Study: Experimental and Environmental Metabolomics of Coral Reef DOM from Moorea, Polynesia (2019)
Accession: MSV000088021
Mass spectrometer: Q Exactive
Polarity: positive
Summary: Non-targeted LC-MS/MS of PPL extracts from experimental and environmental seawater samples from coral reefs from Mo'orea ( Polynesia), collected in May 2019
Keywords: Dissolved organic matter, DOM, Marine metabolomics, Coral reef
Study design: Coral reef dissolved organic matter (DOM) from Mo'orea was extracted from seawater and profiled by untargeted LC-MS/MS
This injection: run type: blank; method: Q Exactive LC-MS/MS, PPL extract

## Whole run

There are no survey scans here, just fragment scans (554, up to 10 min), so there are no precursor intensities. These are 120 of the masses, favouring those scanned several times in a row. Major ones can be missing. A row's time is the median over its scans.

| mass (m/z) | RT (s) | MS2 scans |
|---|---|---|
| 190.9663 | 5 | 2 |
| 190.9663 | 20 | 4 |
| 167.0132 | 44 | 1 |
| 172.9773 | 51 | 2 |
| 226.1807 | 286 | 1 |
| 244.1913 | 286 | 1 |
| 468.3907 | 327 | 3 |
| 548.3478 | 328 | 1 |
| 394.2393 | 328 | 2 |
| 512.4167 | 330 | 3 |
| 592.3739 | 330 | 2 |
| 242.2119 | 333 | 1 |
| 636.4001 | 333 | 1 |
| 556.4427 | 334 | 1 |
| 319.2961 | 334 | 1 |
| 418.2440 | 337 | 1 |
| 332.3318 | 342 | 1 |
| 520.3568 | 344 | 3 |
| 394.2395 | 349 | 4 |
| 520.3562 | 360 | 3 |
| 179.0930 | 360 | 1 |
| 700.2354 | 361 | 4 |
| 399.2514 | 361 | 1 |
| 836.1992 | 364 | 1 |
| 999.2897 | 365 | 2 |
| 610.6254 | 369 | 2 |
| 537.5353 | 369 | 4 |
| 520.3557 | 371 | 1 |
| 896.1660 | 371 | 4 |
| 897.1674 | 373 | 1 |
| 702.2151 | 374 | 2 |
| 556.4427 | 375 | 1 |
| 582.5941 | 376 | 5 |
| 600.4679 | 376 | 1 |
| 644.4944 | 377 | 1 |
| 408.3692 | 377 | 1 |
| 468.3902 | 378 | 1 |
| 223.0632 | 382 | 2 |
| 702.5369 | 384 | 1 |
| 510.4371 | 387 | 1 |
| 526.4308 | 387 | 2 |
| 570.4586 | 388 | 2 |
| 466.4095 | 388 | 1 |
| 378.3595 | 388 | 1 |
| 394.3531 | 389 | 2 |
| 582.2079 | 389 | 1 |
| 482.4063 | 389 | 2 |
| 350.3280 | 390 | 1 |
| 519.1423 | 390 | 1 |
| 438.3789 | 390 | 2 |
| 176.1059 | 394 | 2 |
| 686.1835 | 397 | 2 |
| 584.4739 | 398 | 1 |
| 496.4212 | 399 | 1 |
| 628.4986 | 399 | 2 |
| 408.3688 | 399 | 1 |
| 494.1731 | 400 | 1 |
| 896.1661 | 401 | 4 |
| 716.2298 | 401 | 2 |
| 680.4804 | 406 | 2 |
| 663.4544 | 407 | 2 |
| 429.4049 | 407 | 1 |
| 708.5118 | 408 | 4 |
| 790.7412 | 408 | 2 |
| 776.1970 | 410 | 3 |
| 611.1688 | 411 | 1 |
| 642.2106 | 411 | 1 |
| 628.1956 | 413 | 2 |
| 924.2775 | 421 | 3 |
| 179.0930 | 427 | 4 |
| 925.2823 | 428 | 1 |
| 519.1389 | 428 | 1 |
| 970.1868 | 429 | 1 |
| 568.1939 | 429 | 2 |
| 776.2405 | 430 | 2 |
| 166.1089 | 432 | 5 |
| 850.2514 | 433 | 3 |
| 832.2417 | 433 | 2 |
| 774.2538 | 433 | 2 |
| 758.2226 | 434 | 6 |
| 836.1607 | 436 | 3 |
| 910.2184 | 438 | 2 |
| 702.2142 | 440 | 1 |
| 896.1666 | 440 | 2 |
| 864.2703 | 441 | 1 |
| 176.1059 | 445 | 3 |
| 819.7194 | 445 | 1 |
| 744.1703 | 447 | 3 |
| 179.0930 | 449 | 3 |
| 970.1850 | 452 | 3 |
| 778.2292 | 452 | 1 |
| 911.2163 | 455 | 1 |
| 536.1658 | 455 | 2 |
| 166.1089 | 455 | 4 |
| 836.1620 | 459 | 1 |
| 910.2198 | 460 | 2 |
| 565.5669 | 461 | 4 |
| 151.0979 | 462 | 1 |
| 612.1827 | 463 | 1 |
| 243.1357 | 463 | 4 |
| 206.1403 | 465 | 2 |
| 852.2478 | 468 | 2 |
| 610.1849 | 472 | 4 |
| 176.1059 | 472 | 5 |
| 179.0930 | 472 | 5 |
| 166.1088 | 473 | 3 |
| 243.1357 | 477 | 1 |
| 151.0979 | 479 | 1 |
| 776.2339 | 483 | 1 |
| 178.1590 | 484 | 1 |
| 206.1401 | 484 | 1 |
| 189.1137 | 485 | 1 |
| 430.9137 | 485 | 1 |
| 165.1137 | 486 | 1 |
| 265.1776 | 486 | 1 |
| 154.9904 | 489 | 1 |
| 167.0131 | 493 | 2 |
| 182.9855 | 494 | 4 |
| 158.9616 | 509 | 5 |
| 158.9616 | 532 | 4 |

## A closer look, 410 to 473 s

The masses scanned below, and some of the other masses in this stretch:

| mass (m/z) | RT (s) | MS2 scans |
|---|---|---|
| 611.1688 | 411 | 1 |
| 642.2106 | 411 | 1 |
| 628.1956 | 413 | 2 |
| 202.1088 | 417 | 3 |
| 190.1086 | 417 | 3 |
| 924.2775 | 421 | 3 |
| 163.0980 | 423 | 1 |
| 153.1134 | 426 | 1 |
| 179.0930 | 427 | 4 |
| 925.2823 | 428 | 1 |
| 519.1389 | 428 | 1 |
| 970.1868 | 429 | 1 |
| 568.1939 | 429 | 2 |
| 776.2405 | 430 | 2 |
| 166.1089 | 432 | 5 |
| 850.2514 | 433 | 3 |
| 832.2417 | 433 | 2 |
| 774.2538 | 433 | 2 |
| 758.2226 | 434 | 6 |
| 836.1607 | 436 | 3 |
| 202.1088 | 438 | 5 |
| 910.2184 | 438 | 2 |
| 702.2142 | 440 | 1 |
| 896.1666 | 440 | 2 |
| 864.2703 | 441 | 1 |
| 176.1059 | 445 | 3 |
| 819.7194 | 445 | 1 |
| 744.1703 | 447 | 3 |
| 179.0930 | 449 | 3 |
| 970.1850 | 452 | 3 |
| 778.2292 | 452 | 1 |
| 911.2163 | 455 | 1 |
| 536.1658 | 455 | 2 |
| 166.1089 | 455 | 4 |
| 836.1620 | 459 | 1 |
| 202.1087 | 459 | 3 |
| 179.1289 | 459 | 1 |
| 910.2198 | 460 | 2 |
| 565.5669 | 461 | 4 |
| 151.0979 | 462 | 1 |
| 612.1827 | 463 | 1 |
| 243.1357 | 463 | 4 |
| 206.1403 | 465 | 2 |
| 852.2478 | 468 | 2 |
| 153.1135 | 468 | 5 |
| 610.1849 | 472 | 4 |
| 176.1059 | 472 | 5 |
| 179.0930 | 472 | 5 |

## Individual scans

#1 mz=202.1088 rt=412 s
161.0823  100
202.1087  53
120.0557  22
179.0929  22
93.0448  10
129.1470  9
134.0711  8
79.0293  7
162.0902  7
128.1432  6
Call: Ion formula C10H12N5+; adduct and structure open. Estimated probability 0.99.
Assigned peaks:
202.1087: precursor
161.0823: C8H9N4+
134.0711: C7H8N3+
120.0557: C6H6N3+
93.0448: C5H5N2+
79.0293: C4H3N2+

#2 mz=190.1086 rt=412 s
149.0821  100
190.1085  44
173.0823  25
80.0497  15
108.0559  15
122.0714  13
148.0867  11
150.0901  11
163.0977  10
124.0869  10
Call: Ion formula C9H12N5+; adduct and structure open. Estimated probability 0.99.
Assigned peaks:
190.1085: precursor
173.0823: C9H9N4+
163.0977: C8H11N4+
150.0901: C7H10N4+•
149.0821: C7H9N4+
148.0867: C8H10N3+
124.0869: C6H10N3+
122.0714: C6H8N3+
108.0559: C5H6N3+
80.0497: C5H6N+

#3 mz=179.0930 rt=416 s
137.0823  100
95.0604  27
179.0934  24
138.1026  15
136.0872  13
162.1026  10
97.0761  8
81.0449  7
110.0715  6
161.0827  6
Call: Ion formula C8H11N4O+; adduct and structure open. Estimated probability 0.97.
Assigned peaks:
179.0934: precursor
161.0827: C8H9N4+
137.0823: C6H9N4+
136.0872: C7H10N3+
110.0715: C5H8N3+
97.0761: C5H9N2+
95.0604: C5H7N2+
81.0449: C4H5N2+

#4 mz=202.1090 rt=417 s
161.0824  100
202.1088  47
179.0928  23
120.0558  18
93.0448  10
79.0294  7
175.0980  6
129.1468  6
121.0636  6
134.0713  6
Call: Ion formula C10H12N5+; adduct and structure open. Estimated probability 0.99.
Assigned peaks:
202.1088: precursor
175.0980: C9H11N4+
161.0824: C8H9N4+
134.0713: C7H8N3+
120.0558: C6H6N3+
93.0448: C5H5N2+
79.0294: C4H3N2+

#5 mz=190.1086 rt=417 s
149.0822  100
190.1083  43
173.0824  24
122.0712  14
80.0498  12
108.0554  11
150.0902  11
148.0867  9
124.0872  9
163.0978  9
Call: Ion formula C9H12N5+; adduct and structure open. Estimated probability 0.99.
Assigned peaks:
190.1083: precursor
173.0824: C9H9N4+
163.0978: C8H11N4+
150.0902: C7H10N4+•
149.0822: C7H9N4+
148.0867: C8H10N3+
124.0872: C6H10N3+
122.0712: C6H8N3+
108.0554: C5H6N3+
80.0498: C5H6N+

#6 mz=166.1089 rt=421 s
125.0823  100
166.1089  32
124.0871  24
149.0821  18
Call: Ion formula C7H12N5+; adduct and structure open. Estimated probability 1.00.
Assigned peaks:
166.1089: precursor
149.0821: C7H9N4+
125.0823: C5H9N4+
124.0871: C6H10N3+

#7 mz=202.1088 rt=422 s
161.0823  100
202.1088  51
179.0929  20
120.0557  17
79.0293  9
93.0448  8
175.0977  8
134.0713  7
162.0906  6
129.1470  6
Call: Ion formula C10H12N5+; adduct and structure open. Estimated probability 0.99.
Assigned peaks:
202.1088: precursor
175.0977: C9H11N4+
161.0823: C8H9N4+
134.0713: C7H8N3+
120.0557: C6H6N3+
93.0448: C5H5N2+
79.0293: C4H3N2+

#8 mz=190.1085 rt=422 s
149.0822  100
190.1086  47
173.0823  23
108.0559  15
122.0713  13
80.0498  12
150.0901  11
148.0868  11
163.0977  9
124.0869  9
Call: Ion formula C9H12N5+; adduct and structure open. Estimated probability 0.99.
Assigned peaks:
190.1086: precursor
173.0823: C9H9N4+
163.0977: C8H11N4+
150.0901: C7H10N4+•
149.0822: C7H9N4+
148.0868: C8H10N3+
124.0869: C6H10N3+
122.0713: C6H8N3+
108.0559: C5H6N3+
80.0498: C5H6N+

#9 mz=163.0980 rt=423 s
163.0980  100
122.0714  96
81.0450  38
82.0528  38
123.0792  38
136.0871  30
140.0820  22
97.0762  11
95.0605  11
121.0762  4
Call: Ion formula C8H11N4+; adduct and structure open. Estimated probability 1.00.
Assigned peaks:
163.0980: precursor
136.0871: C7H10N3+
123.0792: C6H9N3+•
122.0714: C6H8N3+
121.0762: C7H9N2+
97.0762: C5H9N2+
95.0605: C5H7N2+
81.0450: C4H5N2+

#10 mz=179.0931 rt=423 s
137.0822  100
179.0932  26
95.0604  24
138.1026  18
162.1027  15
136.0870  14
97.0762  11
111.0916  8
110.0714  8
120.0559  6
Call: Ion formula C8H11N4O+; adduct and structure open. Estimated probability 0.96.
Assigned peaks:
179.0932: precursor
137.0822: C6H9N4+
136.0870: C7H10N3+
120.0559: C6H6N3+
111.0916: C6H11N2+
110.0714: C5H8N3+
97.0762: C5H9N2+
95.0604: C5H7N2+

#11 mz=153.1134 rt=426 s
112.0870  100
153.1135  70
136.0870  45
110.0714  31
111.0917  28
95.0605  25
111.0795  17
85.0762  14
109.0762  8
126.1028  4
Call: Ion formula C7H13N4+; adduct and structure open. Estimated probability 1.00.
Assigned peaks:
153.1135: precursor
136.0870: C7H10N3+
126.1028: C6H12N3+
112.0870: C5H10N3+
111.0917: C6H11N2+
110.0714: C5H8N3+
109.0762: C6H9N2+
95.0605: C5H7N2+
85.0762: C4H9N2+

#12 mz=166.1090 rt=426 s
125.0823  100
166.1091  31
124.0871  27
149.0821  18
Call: Ion formula C7H12N5+; adduct and structure open. Estimated probability 1.00.
Assigned peaks:
166.1091: precursor
149.0821: C7H9N4+
125.0823: C5H9N4+
124.0871: C6H10N3+

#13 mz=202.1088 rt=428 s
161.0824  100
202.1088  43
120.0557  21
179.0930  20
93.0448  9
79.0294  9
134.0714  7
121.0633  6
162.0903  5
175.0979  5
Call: Ion formula C10H12N5+; adduct and structure open. Estimated probability 1.00.
Assigned peaks:
202.1088: precursor
175.0979: C9H11N4+
161.0824: C8H9N4+
134.0714: C7H8N3+
120.0557: C6H6N3+
93.0448: C5H5N2+
79.0294: C4H3N2+

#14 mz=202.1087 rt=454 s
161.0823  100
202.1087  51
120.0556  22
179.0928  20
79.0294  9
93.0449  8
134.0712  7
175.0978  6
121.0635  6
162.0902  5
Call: Ion formula C10H12N5+; adduct and structure open. Estimated probability 0.99.
Assigned peaks:
202.1087: precursor
175.0978: C9H11N4+
161.0823: C8H9N4+
134.0712: C7H8N3+
120.0556: C6H6N3+
93.0449: C5H5N2+
79.0294: C4H3N2+

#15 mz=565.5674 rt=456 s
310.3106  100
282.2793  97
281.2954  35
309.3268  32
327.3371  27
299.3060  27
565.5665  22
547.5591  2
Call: Ion formula C36H73N2O2+; adduct and structure open. Estimated probability 1.00. Likely class: Fatty Acyls.
Assigned peaks:
565.5665: precursor
327.3371: C20H43N2O+
310.3106: C20H40NO+
309.3268: C20H41N2+
299.3060: C18H39N2O+
282.2793: C18H36NO+
281.2954: C18H37N2+

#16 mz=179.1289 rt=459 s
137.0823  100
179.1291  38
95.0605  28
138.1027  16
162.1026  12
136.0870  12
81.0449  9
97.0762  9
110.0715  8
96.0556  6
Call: Ion formula C9H15N4+; adduct and structure open. Estimated probability 0.99.
Assigned peaks:
179.1291: precursor
162.1026: C9H12N3+
138.1027: C7H12N3+
137.0823: C6H9N4+
136.0870: C7H10N3+
110.0715: C5H8N3+
97.0762: C5H9N2+
96.0556: C4H6N3+
95.0605: C5H7N2+
81.0449: C4H5N2+

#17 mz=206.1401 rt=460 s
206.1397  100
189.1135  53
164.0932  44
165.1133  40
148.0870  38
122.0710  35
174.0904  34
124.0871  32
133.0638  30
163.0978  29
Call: Ion formula C10H16N5+; adduct and structure open. Estimated probability 0.97.
Assigned peaks:
206.1397: precursor
189.1135: C10H13N4+
174.0904: C9H10N4+•
165.1133: C8H13N4+
164.0932: C7H10N5+
163.0978: C8H11N4+
148.0870: C8H10N3+
133.0638: C7H7N3+•
124.0871: C6H10N3+
122.0710: C6H8N3+

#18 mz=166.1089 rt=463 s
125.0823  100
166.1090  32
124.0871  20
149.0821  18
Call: Ion formula C7H12N5+; adduct and structure open. Estimated probability 1.00.
Assigned peaks:
166.1090: precursor
149.0821: C7H9N4+
125.0823: C5H9N4+
124.0871: C6H10N3+

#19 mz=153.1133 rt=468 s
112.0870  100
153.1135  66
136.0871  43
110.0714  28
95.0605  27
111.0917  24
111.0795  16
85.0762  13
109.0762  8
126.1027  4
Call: Ion formula C7H13N4+; adduct and structure open. Estimated probability 1.00.
Assigned peaks:
153.1135: precursor
136.0871: C7H10N3+
126.1027: C6H12N3+
112.0870: C5H10N3+
111.0917: C6H11N2+
110.0714: C5H8N3+
109.0762: C6H9N2+
95.0605: C5H7N2+
85.0762: C4H9N2+

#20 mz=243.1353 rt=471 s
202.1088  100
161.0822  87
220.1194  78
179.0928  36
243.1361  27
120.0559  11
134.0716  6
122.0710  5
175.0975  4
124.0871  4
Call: Ion formula C12H15N6+; adduct and structure open. Another ion of the same compound would help confirm this. Estimated probability 0.97.
Assigned peaks:
243.1361: precursor
202.1088: C10H12N5+
175.0975: C9H11N4+
161.0822: C8H9N4+
134.0716: C7H8N3+
124.0871: C6H10N3+
122.0710: C6H8N3+
120.0559: C6H6N3+

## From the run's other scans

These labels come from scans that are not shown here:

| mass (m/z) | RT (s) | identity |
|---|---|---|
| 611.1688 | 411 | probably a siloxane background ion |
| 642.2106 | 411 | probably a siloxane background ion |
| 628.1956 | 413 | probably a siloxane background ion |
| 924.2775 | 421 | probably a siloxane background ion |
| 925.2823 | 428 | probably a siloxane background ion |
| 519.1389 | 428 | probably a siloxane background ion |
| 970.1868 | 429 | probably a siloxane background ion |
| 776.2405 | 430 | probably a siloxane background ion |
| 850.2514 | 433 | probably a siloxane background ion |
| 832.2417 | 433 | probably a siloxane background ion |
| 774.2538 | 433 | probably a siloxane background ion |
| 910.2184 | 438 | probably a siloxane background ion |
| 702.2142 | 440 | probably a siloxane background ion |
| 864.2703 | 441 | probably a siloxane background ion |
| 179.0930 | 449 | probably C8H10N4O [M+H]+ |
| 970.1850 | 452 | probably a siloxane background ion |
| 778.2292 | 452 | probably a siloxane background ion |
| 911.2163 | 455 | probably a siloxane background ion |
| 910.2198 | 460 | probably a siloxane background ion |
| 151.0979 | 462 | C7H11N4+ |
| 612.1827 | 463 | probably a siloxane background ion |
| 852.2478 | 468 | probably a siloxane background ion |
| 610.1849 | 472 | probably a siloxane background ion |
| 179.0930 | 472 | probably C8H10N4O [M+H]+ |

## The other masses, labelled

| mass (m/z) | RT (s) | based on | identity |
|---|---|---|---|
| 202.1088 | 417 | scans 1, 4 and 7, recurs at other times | C10H12N5+ (perhaps background, or a peak's tail) |
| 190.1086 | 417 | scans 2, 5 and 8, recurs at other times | C9H12N5+ (perhaps background, or a peak's tail) |
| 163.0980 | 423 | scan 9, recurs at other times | C8H11N4+ (perhaps background, or a peak's tail) |
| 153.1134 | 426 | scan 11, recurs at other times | C7H13N4+ (perhaps background, or a peak's tail) |
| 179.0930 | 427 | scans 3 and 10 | C8H11N4O+ |
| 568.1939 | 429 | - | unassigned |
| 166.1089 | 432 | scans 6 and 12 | C7H12N5+ |
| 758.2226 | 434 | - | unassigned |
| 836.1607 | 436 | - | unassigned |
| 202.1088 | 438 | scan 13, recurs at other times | C10H12N5+ (perhaps background, or a peak's tail) |
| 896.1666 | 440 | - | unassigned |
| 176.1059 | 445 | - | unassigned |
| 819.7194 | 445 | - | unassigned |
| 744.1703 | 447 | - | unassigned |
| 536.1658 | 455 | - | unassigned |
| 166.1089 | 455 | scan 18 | C7H12N5+ |
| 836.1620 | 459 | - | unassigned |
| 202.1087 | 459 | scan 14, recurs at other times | C10H12N5+ (perhaps background, or a peak's tail) |
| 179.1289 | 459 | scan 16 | C9H15N4+ |
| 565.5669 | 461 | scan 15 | C36H73N2O2+ |
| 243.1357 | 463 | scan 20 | probably C12H15N6+ |
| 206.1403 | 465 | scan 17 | C10H16N5+ |
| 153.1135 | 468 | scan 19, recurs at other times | C7H13N4+ (perhaps background, or a peak's tail) |
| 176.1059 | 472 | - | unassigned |